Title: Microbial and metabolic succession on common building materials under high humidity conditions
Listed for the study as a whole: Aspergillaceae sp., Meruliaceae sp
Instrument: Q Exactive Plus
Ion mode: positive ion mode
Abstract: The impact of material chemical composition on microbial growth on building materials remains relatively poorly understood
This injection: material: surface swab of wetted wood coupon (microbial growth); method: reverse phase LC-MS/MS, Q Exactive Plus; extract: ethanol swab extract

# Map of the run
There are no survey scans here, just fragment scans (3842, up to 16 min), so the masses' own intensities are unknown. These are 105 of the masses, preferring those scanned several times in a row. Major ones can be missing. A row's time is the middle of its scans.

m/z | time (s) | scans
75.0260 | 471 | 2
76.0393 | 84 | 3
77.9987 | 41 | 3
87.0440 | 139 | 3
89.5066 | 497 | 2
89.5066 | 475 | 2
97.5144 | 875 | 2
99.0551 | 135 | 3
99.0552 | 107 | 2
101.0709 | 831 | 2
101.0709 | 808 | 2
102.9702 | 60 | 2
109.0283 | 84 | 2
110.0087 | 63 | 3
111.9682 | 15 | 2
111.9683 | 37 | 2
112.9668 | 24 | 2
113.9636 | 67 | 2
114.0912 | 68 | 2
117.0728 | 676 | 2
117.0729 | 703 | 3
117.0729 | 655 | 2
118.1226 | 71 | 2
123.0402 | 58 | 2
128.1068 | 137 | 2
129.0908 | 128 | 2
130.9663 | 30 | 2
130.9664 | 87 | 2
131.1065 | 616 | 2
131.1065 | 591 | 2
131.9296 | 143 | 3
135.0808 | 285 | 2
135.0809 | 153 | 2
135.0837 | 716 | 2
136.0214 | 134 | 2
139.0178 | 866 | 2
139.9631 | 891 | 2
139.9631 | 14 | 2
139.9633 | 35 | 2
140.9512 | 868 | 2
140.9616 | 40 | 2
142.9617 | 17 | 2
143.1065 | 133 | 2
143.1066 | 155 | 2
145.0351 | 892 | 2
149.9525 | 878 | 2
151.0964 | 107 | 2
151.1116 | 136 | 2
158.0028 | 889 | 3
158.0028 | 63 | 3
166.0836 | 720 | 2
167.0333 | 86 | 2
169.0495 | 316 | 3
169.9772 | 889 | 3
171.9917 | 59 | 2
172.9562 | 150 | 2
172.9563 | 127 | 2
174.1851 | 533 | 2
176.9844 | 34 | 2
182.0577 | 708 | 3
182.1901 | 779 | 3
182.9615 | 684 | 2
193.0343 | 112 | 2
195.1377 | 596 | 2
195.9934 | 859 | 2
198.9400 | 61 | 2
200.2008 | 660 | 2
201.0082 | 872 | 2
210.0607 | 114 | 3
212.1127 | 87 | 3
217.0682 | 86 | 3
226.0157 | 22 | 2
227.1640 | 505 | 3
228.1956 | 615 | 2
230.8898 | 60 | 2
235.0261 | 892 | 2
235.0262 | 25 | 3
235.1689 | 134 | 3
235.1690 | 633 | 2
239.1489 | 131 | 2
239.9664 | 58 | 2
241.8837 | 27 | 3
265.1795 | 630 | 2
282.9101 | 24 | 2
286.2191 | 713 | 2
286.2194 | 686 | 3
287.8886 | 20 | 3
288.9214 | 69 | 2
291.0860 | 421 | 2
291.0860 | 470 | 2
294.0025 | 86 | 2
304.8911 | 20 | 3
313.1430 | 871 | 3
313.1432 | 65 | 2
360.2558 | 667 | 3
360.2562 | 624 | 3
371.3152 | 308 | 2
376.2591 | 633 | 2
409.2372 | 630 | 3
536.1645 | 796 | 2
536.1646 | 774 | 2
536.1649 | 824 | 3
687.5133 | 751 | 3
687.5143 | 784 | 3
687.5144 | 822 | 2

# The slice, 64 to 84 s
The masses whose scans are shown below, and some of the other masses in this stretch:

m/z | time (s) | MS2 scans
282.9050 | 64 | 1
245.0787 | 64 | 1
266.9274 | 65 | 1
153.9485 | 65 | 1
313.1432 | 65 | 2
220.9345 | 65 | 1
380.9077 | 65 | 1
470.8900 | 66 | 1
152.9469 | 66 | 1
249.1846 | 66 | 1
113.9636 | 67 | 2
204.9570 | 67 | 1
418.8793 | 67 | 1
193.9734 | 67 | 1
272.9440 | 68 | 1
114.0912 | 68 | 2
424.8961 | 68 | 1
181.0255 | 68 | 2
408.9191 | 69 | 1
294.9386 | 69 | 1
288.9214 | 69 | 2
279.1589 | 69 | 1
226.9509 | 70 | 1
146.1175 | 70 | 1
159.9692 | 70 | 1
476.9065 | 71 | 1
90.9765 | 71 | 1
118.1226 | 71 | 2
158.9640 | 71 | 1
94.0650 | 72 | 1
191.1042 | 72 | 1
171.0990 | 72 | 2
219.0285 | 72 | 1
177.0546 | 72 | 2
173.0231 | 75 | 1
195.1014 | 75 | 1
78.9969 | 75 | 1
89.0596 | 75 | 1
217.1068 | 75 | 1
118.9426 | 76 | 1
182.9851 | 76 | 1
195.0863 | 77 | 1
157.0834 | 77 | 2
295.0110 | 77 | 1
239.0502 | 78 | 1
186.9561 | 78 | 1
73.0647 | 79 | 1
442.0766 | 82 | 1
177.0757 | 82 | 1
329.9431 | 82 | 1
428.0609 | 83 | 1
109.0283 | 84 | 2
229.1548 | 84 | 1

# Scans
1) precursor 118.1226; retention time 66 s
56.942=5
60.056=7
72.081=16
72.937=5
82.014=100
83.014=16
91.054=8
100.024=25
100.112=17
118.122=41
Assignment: Composition C6H16NO+; not identified further. Much of the strong signal is not assigned to this ion.

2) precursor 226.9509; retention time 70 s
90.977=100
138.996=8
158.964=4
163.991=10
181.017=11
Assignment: Likely salt cluster ion. Estimated probability 0.65.

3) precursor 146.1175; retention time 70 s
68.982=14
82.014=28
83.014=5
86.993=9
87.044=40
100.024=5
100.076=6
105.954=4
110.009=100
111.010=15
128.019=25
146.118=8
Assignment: Fragments: 100.076 C5H10NO+, 87.044 C4H7O2+. Best ion formula, uncertain: C7H16NO2+. Much of the strong signal is not assigned to this ion.

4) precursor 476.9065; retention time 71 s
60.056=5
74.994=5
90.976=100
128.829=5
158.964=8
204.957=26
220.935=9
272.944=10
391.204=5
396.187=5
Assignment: Likely inorganic or metal-containing ion. Estimated probability 0.80.

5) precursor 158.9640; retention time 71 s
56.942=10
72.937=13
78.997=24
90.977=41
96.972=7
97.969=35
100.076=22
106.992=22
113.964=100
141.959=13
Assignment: Likely salt cluster ion. Estimated probability 0.80.

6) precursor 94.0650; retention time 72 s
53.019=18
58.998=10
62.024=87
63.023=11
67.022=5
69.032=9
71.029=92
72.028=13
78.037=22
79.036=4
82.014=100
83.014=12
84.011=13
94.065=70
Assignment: Best ion formula, uncertain: C6H8N+. The call may need more than this one scan. Much of the strong signal is not assigned to this ion.

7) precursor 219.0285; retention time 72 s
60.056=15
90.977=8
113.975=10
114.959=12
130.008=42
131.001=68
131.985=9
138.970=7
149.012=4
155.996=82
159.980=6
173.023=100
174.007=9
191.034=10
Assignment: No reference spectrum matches. Tentative formulas, best first: C7H8KN4O2+, score 0.22. Mass differences fit CO to 191.034, CH2O2 to 173.023.

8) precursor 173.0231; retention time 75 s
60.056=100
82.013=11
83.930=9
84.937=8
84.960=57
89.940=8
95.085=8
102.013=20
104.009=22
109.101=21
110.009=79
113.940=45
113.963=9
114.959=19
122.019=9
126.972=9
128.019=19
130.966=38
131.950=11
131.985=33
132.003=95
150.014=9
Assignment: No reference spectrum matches. Formula: undetermined.

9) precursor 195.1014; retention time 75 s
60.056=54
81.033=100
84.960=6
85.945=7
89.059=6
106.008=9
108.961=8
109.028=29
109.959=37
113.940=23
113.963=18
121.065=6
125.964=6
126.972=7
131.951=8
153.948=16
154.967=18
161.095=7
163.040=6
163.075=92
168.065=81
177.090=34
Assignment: Assigned product ions: 163.075 C10H11O2+, 81.033 C5H5O+. Likely formula C11H14O3 ([M+H]+, ion C11H15O3+). Estimated probability 0.71.

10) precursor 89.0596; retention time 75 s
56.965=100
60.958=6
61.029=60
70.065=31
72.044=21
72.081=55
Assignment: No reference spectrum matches. Formula: undetermined. Mass differences fit C2H4 to 61.029. Low-mass fragments fit 61.029 C2H5O2+.

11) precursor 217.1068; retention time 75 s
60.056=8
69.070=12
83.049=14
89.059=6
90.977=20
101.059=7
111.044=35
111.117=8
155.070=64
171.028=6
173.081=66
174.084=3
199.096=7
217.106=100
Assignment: Fragments: 173.081 C8H13O4+, 155.070 C8H11O3+, 111.044 C6H7O2+. Tentatively Lactone G (AA-DEG), O=C1CCCCC(=O)OCCOCCO1 (C10H16O5, [M+H]+). Estimated probability 0.60.
Ranked candidates for C10H16O5 [M+H]+:
- Lactone G (AA-DEG), O=C1CCCCC(=O)OCCOCCO1, p=0.60
- something else, p=0.40

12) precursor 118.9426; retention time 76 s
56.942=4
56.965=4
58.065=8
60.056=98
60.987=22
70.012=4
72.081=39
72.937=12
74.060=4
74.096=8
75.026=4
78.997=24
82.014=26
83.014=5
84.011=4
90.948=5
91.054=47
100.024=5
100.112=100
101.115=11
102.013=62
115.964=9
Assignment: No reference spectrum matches. Formula: undetermined. Mass differences fit CH2O2 to 72.937.

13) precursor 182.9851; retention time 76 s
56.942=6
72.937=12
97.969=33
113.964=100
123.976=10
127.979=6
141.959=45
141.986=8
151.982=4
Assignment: Likely inorganic or metal-containing ion. Estimated probability 0.80.

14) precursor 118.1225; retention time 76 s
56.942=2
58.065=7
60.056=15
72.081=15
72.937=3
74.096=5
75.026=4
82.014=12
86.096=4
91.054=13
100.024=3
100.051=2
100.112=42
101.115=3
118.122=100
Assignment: Assigned product ions: 100.112 C6H14N+, 74.096 C4H12N+, 72.081 C4H10N+, 58.065 C3H8N+. Likely N,N-Diethylethanolamine, CCN(CC)CCO (C6H15NO, [M+H]+). Estimated probability 0.82. Likely class: Organonitrogen compounds.
Ranked candidates for C6H15NO [M+H]+:
- N,N-Diethylethanolamine, CCN(CC)CCO, p=0.82
- something else, p=0.18

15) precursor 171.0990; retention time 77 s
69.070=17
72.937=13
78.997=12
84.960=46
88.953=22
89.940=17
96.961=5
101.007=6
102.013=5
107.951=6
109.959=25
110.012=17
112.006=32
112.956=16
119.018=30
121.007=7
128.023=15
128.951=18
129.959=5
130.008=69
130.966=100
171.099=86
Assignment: Best ion formula, uncertain: C7H16NaO3+. Another ion of the same compound would help confirm this. Much of the strong signal is not assigned to this ion.

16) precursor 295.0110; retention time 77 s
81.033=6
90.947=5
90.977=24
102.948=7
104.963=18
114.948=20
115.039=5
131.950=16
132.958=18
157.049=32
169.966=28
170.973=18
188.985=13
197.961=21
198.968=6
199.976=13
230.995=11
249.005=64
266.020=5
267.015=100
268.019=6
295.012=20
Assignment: Probably not a sample metabolite as such: iron adduct ion, FeC8H15O8+. Estimated probability 0.63.

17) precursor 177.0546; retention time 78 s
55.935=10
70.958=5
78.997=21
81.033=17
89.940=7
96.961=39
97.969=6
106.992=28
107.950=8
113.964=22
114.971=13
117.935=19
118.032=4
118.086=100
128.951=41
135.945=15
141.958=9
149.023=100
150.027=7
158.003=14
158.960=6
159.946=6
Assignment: Assigned product ions: 149.023 C8H5O3+, 81.033 C5H5O+. [M+H-H2O]+ of C10H10O4; probably Monoethyl phthalate, CCOC(=O)c1ccccc1C(=O)O or a near isomer. Much of the strong signal is not assigned to this ion.

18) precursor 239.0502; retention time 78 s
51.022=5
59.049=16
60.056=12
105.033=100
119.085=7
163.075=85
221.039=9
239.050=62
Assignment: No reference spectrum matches. Formula: undetermined. Low-mass fragments fit 119.085 C9H11+, 59.049 C3H7O+, 51.022 C4H3+.

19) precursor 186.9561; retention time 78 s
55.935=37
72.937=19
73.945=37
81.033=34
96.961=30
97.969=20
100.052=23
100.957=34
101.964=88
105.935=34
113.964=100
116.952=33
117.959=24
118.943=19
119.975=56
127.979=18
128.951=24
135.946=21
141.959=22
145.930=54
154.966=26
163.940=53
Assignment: Likely inorganic or metal-containing ion. Estimated probability 0.80.

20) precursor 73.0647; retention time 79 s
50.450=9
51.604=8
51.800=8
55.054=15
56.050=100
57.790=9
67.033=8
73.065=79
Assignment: Likely formula C4H8O ([M+H]+, ion C4H9O+).

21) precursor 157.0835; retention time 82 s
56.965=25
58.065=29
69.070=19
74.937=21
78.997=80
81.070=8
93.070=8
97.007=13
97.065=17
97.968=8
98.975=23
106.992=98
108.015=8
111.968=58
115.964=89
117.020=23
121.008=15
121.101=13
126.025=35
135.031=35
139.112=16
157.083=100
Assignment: Best ion formula, uncertain: C6H14NaO3+. Much of the strong signal is not assigned to this ion.

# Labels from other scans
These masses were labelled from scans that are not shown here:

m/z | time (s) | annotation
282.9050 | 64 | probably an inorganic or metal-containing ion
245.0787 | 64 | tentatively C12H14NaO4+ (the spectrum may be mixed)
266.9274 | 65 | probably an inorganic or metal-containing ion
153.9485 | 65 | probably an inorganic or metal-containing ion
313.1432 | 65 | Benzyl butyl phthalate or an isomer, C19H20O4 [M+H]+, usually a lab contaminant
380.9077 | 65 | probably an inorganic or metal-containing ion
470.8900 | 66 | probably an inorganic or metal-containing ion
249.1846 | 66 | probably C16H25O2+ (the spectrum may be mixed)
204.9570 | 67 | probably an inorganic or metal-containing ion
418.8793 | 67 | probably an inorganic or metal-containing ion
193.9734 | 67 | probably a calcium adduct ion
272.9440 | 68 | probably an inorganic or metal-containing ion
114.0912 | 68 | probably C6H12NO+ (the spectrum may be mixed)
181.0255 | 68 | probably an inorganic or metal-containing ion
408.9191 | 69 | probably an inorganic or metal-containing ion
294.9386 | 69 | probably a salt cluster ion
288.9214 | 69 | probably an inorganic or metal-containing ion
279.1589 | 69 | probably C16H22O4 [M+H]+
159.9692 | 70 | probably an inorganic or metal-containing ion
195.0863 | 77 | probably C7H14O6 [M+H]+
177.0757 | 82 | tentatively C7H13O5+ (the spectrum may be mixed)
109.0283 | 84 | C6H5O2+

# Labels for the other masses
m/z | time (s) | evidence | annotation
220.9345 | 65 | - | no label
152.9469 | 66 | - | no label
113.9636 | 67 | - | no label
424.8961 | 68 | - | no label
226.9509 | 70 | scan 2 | probably a salt cluster ion
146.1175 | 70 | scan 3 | tentatively C7H16NO2+ (the spectrum may be mixed)
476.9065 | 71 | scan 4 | probably an inorganic or metal-containing ion
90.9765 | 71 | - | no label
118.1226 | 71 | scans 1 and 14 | likely N,N-Diethylethanolamine, C6H15NO [M+H]+, usually a lab contaminant
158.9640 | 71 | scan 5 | probably a salt cluster ion
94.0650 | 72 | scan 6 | tentatively C6H8N+ (the spectrum may be mixed)
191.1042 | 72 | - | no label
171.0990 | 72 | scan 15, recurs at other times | tentatively C7H16NaO3+ (the spectrum may be mixed) (perhaps background, or a peak's tail)
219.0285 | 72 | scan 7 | no label
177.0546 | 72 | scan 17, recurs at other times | likely Monoethyl phthalate or an isomer, C10H10O4 [M+H-H2O]+ (the spectrum may be mixed), usually a lab contaminant (perhaps background, or a peak's tail)
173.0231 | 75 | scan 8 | no label
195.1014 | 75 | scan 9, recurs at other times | probably C11H14O3 [M+H]+ (perhaps background, or a peak's tail)
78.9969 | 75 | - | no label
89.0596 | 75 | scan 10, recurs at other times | no label (perhaps background, or a peak's tail)
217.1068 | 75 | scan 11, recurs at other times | tentatively Lactone G (AA-DEG), C10H16O5 [M+H]+, usually a lab contaminant (perhaps background, or a peak's tail)
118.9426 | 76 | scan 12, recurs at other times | no label (perhaps background, or a peak's tail)
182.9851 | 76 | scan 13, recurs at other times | probably an inorganic or metal-containing ion (perhaps background, or a peak's tail)
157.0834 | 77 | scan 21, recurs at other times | tentatively C6H14NaO3+ (the spectrum may be mixed) (perhaps background, or a peak's tail)
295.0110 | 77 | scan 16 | probably an iron adduct ion
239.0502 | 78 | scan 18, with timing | probably [M+2Na-H]+ of the molecule that gives 195.0863 (C7H14O6)
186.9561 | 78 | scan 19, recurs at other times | probably an inorganic or metal-containing ion (perhaps background, or a peak's tail)
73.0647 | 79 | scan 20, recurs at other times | probably C4H8O [M+H]+ (perhaps background, or a peak's tail)
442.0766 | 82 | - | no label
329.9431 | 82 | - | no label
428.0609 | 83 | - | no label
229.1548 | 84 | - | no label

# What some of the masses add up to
- At 77 s, 2 masses probably come from one molecule, C7H14O6: 195.0863 [M+H]+ and 239.0502 [M+2Na-H]+.